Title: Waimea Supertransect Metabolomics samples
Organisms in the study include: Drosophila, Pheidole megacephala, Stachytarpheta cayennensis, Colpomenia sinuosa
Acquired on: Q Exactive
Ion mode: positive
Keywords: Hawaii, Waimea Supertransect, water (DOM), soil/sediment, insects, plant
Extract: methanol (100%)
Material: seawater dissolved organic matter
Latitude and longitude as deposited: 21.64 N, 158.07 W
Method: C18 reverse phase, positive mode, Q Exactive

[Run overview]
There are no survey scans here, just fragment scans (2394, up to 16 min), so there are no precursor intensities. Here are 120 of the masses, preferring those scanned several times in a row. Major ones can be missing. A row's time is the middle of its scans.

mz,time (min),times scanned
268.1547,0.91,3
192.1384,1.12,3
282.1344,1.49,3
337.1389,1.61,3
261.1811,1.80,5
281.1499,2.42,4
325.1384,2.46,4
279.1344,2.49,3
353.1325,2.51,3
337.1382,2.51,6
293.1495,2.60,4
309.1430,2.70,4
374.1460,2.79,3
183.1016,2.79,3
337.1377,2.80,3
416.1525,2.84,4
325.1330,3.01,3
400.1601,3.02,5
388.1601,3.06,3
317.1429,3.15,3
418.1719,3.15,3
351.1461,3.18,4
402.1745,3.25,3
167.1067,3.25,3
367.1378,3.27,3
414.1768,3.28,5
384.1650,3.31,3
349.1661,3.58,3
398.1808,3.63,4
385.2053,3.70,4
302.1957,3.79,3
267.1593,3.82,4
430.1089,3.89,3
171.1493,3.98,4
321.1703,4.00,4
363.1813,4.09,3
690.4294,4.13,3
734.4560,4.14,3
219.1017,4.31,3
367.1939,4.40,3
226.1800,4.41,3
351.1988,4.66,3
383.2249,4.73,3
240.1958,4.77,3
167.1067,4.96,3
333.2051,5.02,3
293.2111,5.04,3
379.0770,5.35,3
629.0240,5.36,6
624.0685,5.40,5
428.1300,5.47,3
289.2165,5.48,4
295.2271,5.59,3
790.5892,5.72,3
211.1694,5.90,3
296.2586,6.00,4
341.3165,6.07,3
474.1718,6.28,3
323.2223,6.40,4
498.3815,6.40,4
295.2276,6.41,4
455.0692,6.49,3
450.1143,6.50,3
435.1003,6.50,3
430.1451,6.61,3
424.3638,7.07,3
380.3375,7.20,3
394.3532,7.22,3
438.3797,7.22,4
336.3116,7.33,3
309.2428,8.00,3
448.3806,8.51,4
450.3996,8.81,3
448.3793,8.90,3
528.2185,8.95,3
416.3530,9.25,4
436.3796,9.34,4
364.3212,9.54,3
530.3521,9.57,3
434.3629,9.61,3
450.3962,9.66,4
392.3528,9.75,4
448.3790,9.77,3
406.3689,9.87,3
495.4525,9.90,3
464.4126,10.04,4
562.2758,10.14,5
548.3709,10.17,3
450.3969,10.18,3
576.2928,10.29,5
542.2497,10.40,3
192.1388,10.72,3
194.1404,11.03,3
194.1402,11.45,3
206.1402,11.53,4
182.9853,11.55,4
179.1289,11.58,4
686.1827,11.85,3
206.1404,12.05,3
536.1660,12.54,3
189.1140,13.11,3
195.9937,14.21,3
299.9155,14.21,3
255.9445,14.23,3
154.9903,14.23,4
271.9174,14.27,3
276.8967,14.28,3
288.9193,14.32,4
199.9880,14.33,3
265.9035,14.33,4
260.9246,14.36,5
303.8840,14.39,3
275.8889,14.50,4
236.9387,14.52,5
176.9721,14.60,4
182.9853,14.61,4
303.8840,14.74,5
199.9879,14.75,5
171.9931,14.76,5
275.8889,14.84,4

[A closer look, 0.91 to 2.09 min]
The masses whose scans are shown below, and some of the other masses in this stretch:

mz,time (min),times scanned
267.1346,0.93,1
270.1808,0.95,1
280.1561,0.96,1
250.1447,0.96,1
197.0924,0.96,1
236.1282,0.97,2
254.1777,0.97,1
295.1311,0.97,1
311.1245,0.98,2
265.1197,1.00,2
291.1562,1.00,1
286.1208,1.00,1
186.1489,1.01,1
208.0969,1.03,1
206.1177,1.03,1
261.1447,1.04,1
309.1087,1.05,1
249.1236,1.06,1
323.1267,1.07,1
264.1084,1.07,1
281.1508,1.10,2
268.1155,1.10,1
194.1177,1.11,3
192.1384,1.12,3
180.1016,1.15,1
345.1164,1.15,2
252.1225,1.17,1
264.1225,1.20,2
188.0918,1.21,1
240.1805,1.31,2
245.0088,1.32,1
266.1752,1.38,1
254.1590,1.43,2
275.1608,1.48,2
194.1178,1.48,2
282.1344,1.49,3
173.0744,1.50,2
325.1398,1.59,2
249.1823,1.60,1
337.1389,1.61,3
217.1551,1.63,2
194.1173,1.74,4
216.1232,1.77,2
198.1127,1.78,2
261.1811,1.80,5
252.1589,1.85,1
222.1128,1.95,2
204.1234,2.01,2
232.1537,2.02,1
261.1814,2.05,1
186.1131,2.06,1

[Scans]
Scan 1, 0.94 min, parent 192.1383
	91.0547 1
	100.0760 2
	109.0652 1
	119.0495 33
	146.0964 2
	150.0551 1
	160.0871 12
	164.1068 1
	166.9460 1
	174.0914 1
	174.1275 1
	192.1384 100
The ion is C12H18NO+. Estimated probability 1.00. Likely class: Benzene and substituted derivatives.
Annotated peaks: 100.0760 C5H10NO+ (C7H8 lost) | 119.0495 C8H7O+ (C4H11N lost) | 146.0964 C10H12N+ (C2H6O lost) | 174.1275 C12H16N+ (H2O lost) | 192.1384 C12H18NO+ precursor

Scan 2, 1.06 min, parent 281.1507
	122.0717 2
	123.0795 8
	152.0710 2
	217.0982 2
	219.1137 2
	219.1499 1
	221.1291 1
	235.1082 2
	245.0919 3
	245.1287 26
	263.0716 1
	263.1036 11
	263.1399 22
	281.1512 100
The ion is C14H21N2O4+. Estimated probability 1.00.
Annotated peaks: 152.0710 C8H10NO2+ | 217.0982 C12H13N2O2+ | 219.1137 C12H15N2O2+ (C2H6O2 lost) | 219.1499 C13H19N2O+ (CH2O3 lost) | 221.1291 C12H17N2O2+ (C2H4O2 lost) | 235.1082 C12H15N2O3+ (C2H6O lost) | 245.1287 C14H17N2O2+ (2 H2O lost) | 263.1399 C14H19N2O3+ (H2O lost) | 281.1512 C14H21N2O4+ precursor

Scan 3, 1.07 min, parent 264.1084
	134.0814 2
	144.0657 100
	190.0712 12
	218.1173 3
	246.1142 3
Ion C10H18NO7+, likely [M+H]+ of C10H17NO7; structure open. Estimated probability 0.78.
Annotated peaks: 144.0657 C6H10NO3+ | 190.0712 C7H12NO5+ (C3H6O2 lost)
Structure candidates for C10H17NO7 [M+H]+, most likely first: CC(O)C(NC(CCCC(=O)O)C(=O)O)C(=O)O: 10% | 2-acetamido-5-(2,3-dihydroxypropoxy)-5-oxopentanoic acid, CC(=O)NC(CCC(=O)OCC(O)CO)C(=O)O: 8% | none of these: 82%

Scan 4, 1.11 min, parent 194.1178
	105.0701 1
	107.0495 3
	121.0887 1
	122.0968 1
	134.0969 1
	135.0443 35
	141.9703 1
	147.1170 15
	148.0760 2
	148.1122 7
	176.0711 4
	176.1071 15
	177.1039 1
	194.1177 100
Ion C11H16NO2+, likely [M+H]+ of C11H15NO2; structure open. Estimated probability 0.85.
Annotated peaks: 105.0701 C8H9+ (C3H7NO2 lost) | 107.0495 C7H7O+ (C4H9NO lost) | 135.0443 C8H7O2+ (C3H9N lost) | 148.0760 C9H10NO+ (C2H6O lost) | 148.1122 C10H14N+ (CH2O2 lost) | 176.1071 C11H14NO+ (H2O lost) | 194.1177 C11H16NO2+ precursor
Structure candidates for C11H15NO2 [M+H]+, most likely first: 2-phenyl-2-(propylamino)acetic acid, CCCNC(C(=O)O)c1ccccc1: 14% | 2-phenyl-2-(trimethylazaniumyl)acetate, C[N+](C)(C)C(C(=O)[O-])c1ccccc1: 7% | none of these: 79%

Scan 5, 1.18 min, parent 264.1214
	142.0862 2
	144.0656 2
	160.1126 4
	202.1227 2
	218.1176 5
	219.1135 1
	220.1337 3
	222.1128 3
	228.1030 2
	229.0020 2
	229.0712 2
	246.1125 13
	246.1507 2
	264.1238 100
Tentative composition C14H18NO4+. Estimated probability 0.80.
Annotated peaks: 142.0862 C7H12NO2+ | 144.0656 C6H10NO3+ | 160.1126 C11H14N+ | 202.1227 C13H16NO+ (CH2O3 lost) | 218.1176 C13H16NO2+ (CH2O2 lost) | 220.1337 C13H18NO2+ (CO2 lost) | 222.1128 C12H16NO3+ (C2H2O lost) | 228.1030 C14H14NO2+ (2 H2O lost) | 246.1125 C14H16NO3+ (H2O lost) | 264.1238 C14H18NO4+ precursor

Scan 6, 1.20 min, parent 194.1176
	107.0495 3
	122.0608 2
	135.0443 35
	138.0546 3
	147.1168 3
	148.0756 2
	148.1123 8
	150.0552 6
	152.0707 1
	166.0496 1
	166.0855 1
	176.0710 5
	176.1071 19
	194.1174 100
Ion C11H16NO2+, likely [M+H]+ of C11H15NO2; structure open. Estimated probability 0.85.
Annotated peaks: 107.0495 C7H7O+ (C4H9NO lost) | 122.0608 C7H8NO+ (C4H8O lost) | 135.0443 C8H7O2+ (C3H9N lost) | 138.0546 C7H8NO2+ (C4H8 lost) | 148.0756 C9H10NO+ (C2H6O lost) | 148.1123 C10H14N+ (CH2O2 lost) | 150.0552 C8H8NO2+ (C3H8 lost) | 176.1071 C11H14NO+ (H2O lost) | 194.1174 C11H16NO2+ precursor
Structure candidates for C11H15NO2 [M+H]+, most likely first: 2-phenyl-2-(propylamino)acetic acid, CCCNC(C(=O)O)c1ccccc1: 14% | 2-phenyl-2-(trimethylazaniumyl)acetate, C[N+](C)(C)C(C(=O)[O-])c1ccccc1: 7% | none of these: 79%

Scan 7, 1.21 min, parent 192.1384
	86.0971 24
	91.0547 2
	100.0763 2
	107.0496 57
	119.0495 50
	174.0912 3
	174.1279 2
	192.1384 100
Ion C12H18NO+, likely [M+H]+ of C12H17NO; structure open. Estimated probability 0.83.
Annotated peaks: 86.0971 C5H12N+ | 100.0763 C5H10NO+ (C7H8 lost) | 107.0496 C7H7O+ (C5H11N lost) | 119.0495 C8H7O+ (C4H11N lost) | 192.1384 C12H18NO+ precursor

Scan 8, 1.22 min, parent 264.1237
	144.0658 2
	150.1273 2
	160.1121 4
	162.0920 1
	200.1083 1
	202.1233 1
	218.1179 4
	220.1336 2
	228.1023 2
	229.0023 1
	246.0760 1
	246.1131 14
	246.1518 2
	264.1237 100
The ion is C14H18NO4+. Estimated probability 1.00.
Annotated peaks: 144.0658 C6H10NO3+ | 160.1121 C11H14N+ | 162.0920 C10H12NO+ | 200.1083 C13H14NO+ (CH2O2 + H2O lost) | 202.1233 C13H16NO+ (CH2O3 lost) | 218.1179 C13H16NO2+ (CH2O2 lost) | 220.1336 C13H18NO2+ (CO2 lost) | 228.1023 C14H14NO2+ (2 H2O lost) | 246.1131 C14H16NO3+ (H2O lost) | 264.1237 C14H18NO4+ precursor

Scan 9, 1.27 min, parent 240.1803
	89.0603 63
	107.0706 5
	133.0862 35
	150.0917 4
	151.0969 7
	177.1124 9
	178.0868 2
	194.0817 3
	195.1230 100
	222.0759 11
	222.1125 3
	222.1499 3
Ion C10H26NO5+, likely [M+NH4]+ of C10H22O5; structure open. Estimated probability 0.94. Likely class: Organooxygen compounds.
Annotated peaks: 89.0603 C4H9O2+ | 107.0706 C4H11O3+ | 151.0969 C6H15O4+ (C4H11NO lost) | 177.1124 C8H17O4+ | 195.1230 C8H19O5+ (C2H7N lost)
Structure candidates for C10H22O5 [M+NH4]+, most likely first: 3,6,9,12-Tetraoxatetradecan-1-ol, CCOCCOCCOCCOCCO: 43% | none of these: 57%

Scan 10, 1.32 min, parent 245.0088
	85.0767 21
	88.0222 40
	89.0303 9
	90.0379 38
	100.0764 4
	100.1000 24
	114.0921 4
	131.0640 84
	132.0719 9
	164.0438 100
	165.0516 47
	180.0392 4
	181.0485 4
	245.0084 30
Losses from the precursor: SO3 to 165.0516. Formula: undetermined. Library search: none.

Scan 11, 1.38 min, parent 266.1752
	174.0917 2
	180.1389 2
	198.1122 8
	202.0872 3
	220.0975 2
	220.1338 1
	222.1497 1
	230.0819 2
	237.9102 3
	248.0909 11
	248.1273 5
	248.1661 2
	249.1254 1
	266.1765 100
The ion is C15H24NO3+.

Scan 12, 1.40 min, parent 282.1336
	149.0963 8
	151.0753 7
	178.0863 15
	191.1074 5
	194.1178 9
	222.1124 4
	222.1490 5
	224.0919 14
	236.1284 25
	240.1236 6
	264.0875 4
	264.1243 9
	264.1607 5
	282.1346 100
Ion C14H20NO5+, likely [M+H]+ of C14H19NO5; structure open. Estimated probability 0.92.
Annotated peaks: 149.0963 C10H13O+ | 151.0753 C9H11O2+ | 178.0863 C10H12NO2+ | 191.1074 C12H15O2+ (C2H5NO3 lost) | 194.1178 C11H16NO2+ (C3H4O3 lost) | 224.0919 C11H14NO4+ (C3H6O lost) | 236.1284 C13H18NO3+ (CH2O2 lost) | 240.1236 C12H18NO4+ (C2H2O lost) | 264.1243 C14H18NO4+ (H2O lost) | 282.1346 C14H20NO5+ precursor
Structure candidates for C14H19NO5 [M+H]+, most likely first: CC(=O)C=CC=C(C)C1CNC(C(=O)O)C1CC(=O)O (in silico): 22% | none of these: 78%

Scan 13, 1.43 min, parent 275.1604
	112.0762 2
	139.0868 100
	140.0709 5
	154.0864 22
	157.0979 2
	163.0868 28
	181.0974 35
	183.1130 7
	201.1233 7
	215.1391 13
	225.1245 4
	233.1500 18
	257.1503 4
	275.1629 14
The ion is C12H23N2O5+. Estimated probability 0.95.
Annotated peaks: 139.0868 C7H11N2O+ | 140.0709 C7H10NO2+ | 154.0864 C8H12NO2+ | 163.0868 C9H11N2O+ | 181.0974 C9H13N2O2+ | 183.1130 C9H15N2O2+ (C3H8O3 lost) | 201.1233 C9H17N2O3+ (C3H6O2 lost) | 215.1391 C10H19N2O3+ (C2H4O2 lost) | 225.1245 C11H17N2O3+ | 233.1500 C10H21N2O4+ (C2H2O lost) | 275.1629 C12H23N2O5+ precursor

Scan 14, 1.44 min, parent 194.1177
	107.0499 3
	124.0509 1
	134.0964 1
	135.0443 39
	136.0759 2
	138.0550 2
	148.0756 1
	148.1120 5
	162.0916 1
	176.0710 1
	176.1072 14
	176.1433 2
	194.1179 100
The ion is C11H16NO2+. Estimated probability 1.00.
Annotated peaks: 107.0499 C7H7O+ (C4H9NO lost) | 135.0443 C8H7O2+ (C3H9N lost) | 136.0759 C8H10NO+ (C3H6O lost) | 138.0550 C7H8NO2+ (C4H8 lost) | 148.1120 C10H14N+ (CH2O2 lost) | 176.1072 C11H14NO+ (H2O lost) | 194.1179 C11H16NO2+ precursor

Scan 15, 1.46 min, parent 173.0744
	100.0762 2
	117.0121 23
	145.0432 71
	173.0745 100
Ion C7H13N2OS+, likely [M+H]+ of C7H12N2OS; structure open. Estimated probability 0.90.
Annotated peaks: 117.0121 C3H5N2OS+ (C4H8 lost) | 145.0432 C5H9N2OS+ (C2H4 lost) | 173.0745 C7H13N2OS+ precursor
Structure candidates for C7H12N2OS [M+H]+, most likely first: 3-ethyl-2-ethylimino-1,3-thiazolidin-4-one, CCN=C1SCC(=O)N1CC: 13% | 1,3-diethyl-2-sulfanylideneimidazolidin-4-one, CCN1CC(=O)N(CC)C1=S: 9% | none of these: 78%

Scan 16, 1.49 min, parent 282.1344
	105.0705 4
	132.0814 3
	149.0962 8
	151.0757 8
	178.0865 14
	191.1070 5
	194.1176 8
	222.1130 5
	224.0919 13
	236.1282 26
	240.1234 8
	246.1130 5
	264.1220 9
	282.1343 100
Ion C14H20NO5+, likely [M+H]+ of C14H19NO5; structure open. Estimated probability 0.93. Likely class: Carboxylic acids and derivatives.
Annotated peaks: 105.0705 C8H9+ | 132.0814 C9H10N+ | 149.0962 C10H13O+ | 151.0757 C9H11O2+ | 178.0865 C10H12NO2+ | 191.1070 C12H15O2+ (C2H5NO3 lost) | 194.1176 C11H16NO2+ (C3H4O3 lost) | 222.1130 C12H16NO3+ (C2H4O2 lost) | 224.0919 C11H14NO4+ (C3H6O lost) | 236.1282 C13H18NO3+ (CH2O2 lost) | 240.1234 C12H18NO4+ (C2H2O lost) | 246.1130 C14H16NO3+ (2 H2O lost) | 282.1343 C14H20NO5+ precursor
Structure candidates for C14H19NO5 [M+H]+, most likely first: CC(=O)C=CC=C(C)C1CNC(C(=O)O)C1CC(=O)O (in silico): 22% | none of these: 78%

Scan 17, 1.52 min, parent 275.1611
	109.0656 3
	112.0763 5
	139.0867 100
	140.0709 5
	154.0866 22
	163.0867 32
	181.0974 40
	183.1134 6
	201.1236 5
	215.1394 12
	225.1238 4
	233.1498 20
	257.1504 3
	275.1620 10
The ion is C12H23N2O5+. Estimated probability 0.95.
Annotated peaks: 112.0763 C6H10NO+ | 139.0867 C7H11N2O+ | 140.0709 C7H10NO2+ | 154.0866 C8H12NO2+ | 163.0867 C9H11N2O+ | 181.0974 C9H13N2O2+ | 183.1134 C9H15N2O2+ (C3H8O3 lost) | 201.1236 C9H17N2O3+ (C3H6O2 lost) | 215.1394 C10H19N2O3+ (C2H4O2 lost) | 233.1498 C10H21N2O4+ (C2H2O lost) | 275.1620 C12H23N2O5+ precursor

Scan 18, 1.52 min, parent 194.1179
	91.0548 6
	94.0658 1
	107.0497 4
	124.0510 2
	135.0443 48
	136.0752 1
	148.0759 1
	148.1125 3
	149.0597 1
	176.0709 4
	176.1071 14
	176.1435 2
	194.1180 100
The ion is C11H16NO2+. Estimated probability 1.00.
Annotated peaks: 91.0548 C7H7+ | 107.0497 C7H7O+ (C4H9NO lost) | 135.0443 C8H7O2+ (C3H9N lost) | 148.1125 C10H14N+ (CH2O2 lost) | 176.1071 C11H14NO+ (H2O lost) | 194.1180 C11H16NO2+ precursor

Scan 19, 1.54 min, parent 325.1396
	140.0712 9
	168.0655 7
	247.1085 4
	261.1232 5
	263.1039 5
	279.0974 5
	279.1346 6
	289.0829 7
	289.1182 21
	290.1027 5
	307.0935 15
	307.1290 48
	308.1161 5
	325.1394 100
Ion C15H21N2O6+, likely [M+H]+ of C15H20N2O6; structure open. This scan alone may not settle the call. Estimated probability 0.77.
Annotated peaks: 140.0712 C7H10NO2+ | 168.0655 C8H10NO3+ | 247.1085 C13H15N2O3+ (C2H6O3 lost) | 263.1039 C13H15N2O4+ (C2H6O2 lost) | 279.1346 C14H19N2O4+ (CH2O2 lost) | 290.1027 C15H16NO5+ (H2O + NH3 lost) | 307.1290 C15H19N2O5+ (H2O lost) | 325.1394 C15H21N2O6+ precursor

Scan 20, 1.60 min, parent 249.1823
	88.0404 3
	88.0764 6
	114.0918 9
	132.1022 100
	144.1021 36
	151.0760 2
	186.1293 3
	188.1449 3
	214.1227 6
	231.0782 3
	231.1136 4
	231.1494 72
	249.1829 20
Ion C11H25N2O4+, likely [M+H]+ of C11H24N2O4; structure open. Estimated probability 0.88.
Annotated peaks: 88.0764 C4H10NO+ | 114.0918 C6H12NO+ | 132.1022 C6H14NO2+ | 144.1021 C7H14NO2+ | 249.1829 C11H25N2O4+ precursor
Structure candidates for C11H24N2O4 [M+H]+, most likely first: CC(C)C(N)C(=O)OCCN(CCO)CCO (in silico): 10% | none of these: 90%

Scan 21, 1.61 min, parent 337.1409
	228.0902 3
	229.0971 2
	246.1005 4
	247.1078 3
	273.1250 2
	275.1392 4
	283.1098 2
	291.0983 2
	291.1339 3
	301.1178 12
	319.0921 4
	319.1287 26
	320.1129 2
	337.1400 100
Ion C16H21N2O6+, likely [M+H]+ of C16H20N2O6; structure open.

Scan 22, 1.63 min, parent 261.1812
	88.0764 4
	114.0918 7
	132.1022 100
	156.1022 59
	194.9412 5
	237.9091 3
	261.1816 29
The ion is C12H25N2O4+. Estimated probability 0.99.
Annotated peaks: 114.0918 C6H12NO+ | 132.1022 C6H14NO2+ | 156.1022 C8H14NO2+ | 261.1816 C12H25N2O4+ precursor

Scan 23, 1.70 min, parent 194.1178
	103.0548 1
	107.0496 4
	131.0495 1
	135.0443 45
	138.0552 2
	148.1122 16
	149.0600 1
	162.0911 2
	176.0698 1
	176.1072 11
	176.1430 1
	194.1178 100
Level 3: related to the [M+H]+ ion of a known compound, CC(NC(C(=O)O)c1ccccc1)C(O)O, with -O2 (-31.9898 Da). (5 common, 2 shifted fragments) Formula C11H15NO2, [M+H]+. The formula is firmer than the structure.
Annotated peaks: 103.0548 C8H7+ (C3H9NO2 lost) | 107.0496 C7H7O+ (C4H9NO lost) | 135.0443 C8H7O2+ (C3H9N lost) | 148.1122 C10H14N+ (CH2O2 lost) | 162.0911 C10H12NO+ (CH4O lost) | 176.1072 C11H14NO+ (H2O lost) | 194.1178 C11H16NO2+ precursor

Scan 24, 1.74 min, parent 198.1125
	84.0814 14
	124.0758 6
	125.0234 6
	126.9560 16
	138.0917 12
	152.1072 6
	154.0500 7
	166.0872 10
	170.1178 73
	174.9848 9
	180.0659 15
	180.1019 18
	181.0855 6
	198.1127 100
The ion is C10H16NO3+. Estimated probability 0.98.
Annotated peaks: 84.0814 C5H10N+ | 124.0758 C7H10NO+ (C3H6O2 lost) | 125.0234 C6H5O3+ (C4H11N lost) | 138.0917 C8H12NO+ (C2H4O2 lost) | 152.1072 C9H14NO+ (CH2O2 lost) | 154.0500 C7H8NO3+ (C3H8 lost) | 166.0872 C9H12NO2+ (CH4O lost) | 170.1178 C9H16NO2+ (CO lost) | 180.1019 C10H14NO2+ (H2O lost) | 198.1127 C10H16NO3+ precursor

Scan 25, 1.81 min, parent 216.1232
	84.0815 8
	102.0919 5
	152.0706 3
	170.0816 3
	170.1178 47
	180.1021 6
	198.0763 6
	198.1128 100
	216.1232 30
Ion C10H18NO4+, likely [M+H]+ of C10H17NO4; structure open. Estimated probability 0.92.
Annotated peaks: 84.0815 C5H10N+ | 102.0919 C5H12NO+ | 170.1178 C9H16NO2+ (CH2O2 lost) | 180.1021 C10H14NO2+ (2 H2O lost) | 198.1128 C10H16NO3+ (H2O lost) | 216.1232 C10H18NO4+ precursor

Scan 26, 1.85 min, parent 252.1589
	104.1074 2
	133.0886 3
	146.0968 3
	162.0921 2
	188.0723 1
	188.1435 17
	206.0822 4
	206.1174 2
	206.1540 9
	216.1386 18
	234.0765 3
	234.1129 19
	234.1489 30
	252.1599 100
Ion C14H22NO3+, likely [M+H]+ of C14H21NO3; structure open. Estimated probability 0.95. Likely class: Carboxylic acids and derivatives.
Annotated peaks: 104.1074 C5H14NO+ | 146.0968 C10H12N+ | 162.0921 C10H12NO+ (C4H10O2 lost) | 188.1435 C13H18N+ (CH2O2 + H2O lost) | 206.1540 C13H20NO+ (CH2O2 lost) | 216.1386 C14H18NO+ (2 H2O lost) | 234.1489 C14H20NO2+ (H2O lost) | 252.1599 C14H22NO3+ precursor

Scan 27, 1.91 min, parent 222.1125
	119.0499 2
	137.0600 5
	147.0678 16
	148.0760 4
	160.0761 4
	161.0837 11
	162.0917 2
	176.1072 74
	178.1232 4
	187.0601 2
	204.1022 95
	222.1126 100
Ion C12H16NO3+, likely [M+H]+ of C12H15NO3; structure open. Estimated probability 0.91.
Annotated peaks: 137.0600 C8H9O2+ (C4H7NO lost) | 147.0678 C9H9NO+• | 148.0760 C9H10NO+ (C3H6O2 lost) | 160.0761 C10H10NO+ (C2H6O2 lost) | 161.0837 C10H11NO+• | 176.1072 C11H14NO+ (CH2O2 lost) | 178.1232 C11H16NO+ (CO2 lost) | 204.1022 C12H14NO2+ (H2O lost) | 222.1126 C12H16NO3+ precursor

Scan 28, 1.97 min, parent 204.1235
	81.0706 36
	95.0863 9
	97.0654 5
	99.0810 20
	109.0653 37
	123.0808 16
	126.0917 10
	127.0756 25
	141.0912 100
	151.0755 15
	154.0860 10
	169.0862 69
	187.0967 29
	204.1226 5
The ion is C9H18NO4+. Estimated probability 1.00.
Annotated peaks: 81.0706 C6H9+ | 95.0863 C7H11+ | 97.0654 C6H9O+ | 99.0810 C6H11O+ | 109.0653 C7H9O+ | 123.0808 C8H11O+ | 127.0756 C7H11O2+ (C2H7NO2 lost) | 141.0912 C8H13O2+ (CH5NO2 lost) | 151.0755 C9H11O2+ (2 H2O + NH3 lost) | 154.0860 C8H12NO2+ | 169.0862 C9H13O3+ (H2O + NH3 lost) | 187.0967 C9H15O4+ (NH3 lost) | 204.1226 C9H18NO4+ precursor

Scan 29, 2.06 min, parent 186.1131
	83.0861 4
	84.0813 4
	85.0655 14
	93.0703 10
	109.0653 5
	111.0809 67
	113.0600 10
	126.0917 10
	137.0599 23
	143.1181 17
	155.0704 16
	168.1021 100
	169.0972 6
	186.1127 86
The ion is C9H16NO3+. Estimated probability 1.00.
Annotated peaks: 84.0813 C5H10N+ | 85.0655 C5H9O+ | 93.0703 C7H9+ (C2H7NO3 lost) | 109.0653 C7H9O+ (C2H7NO2 lost) | 111.0809 C7H11O+ (C2H5NO2 lost) | 113.0600 C6H9O2+ (C3H7NO lost) | 126.0917 C7H12NO+ (C2H4O2 lost) | 137.0599 C8H9O2+ | 155.0704 C8H11O3+ (CH5N lost) | 168.1021 C9H14NO2+ (H2O lost) | 186.1127 C9H16NO3+ precursor

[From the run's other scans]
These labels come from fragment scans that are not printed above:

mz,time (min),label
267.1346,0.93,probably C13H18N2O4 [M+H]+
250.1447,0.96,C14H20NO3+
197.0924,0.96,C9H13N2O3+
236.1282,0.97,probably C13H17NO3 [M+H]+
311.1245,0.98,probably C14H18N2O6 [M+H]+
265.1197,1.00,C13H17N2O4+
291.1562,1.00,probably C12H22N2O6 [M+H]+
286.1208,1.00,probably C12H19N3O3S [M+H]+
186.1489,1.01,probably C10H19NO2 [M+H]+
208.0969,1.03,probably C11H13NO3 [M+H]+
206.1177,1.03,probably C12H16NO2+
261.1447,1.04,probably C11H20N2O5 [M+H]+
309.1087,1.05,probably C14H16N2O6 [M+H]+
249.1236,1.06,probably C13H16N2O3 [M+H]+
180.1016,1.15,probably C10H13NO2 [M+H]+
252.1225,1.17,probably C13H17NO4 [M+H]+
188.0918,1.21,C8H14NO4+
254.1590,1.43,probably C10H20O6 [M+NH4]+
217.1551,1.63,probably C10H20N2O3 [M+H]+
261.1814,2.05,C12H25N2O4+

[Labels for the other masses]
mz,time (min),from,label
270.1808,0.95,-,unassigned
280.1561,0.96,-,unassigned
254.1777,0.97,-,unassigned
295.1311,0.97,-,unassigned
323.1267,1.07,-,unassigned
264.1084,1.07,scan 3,probably C10H17NO7 [M+H]+
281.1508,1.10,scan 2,C14H21N2O4+
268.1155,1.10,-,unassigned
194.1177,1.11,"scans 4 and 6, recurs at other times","probably C11H15NO2 [M+H]+ (perhaps background, or a peak's tail)"
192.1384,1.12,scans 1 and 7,probably C12H17NO [M+H]+
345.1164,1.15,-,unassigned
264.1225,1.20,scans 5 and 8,tentatively C14H18NO4+
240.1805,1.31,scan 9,probably C10H22O5 [M+NH4]+
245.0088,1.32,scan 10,unassigned
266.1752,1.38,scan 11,probably C15H24NO3+
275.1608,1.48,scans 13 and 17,C12H23N2O5+
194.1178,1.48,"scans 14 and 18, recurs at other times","C11H16NO2+ (perhaps background, or a peak's tail)"
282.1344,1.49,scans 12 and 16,probably C14H19NO5 [M+H]+
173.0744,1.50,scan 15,probably C7H12N2OS [M+H]+
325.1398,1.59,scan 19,probably C15H20N2O6 [M+H]+
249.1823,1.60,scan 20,probably C11H24N2O4 [M+H]+
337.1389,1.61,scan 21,probably C16H20N2O6 [M+H]+
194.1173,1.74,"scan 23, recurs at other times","probably C11H15NO2 [M+H]+ (perhaps background, or a peak's tail)"
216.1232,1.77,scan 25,probably C10H17NO4 [M+H]+
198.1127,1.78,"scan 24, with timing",probably [M+H-H2O]+ of the molecule that gives 216.1232 (C10H17NO4)
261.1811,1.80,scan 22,C12H25N2O4+
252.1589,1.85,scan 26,probably C14H21NO3 [M+H]+
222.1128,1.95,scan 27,probably C12H15NO3 [M+H]+
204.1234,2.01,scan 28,C9H18NO4+
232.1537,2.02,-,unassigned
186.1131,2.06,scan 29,C9H16NO3+

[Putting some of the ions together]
- At 1.77 min, 2 masses probably come from one molecule, C10H17NO4: 216.1232 [M+H]+ and 198.1127 [M+H-H2O]+.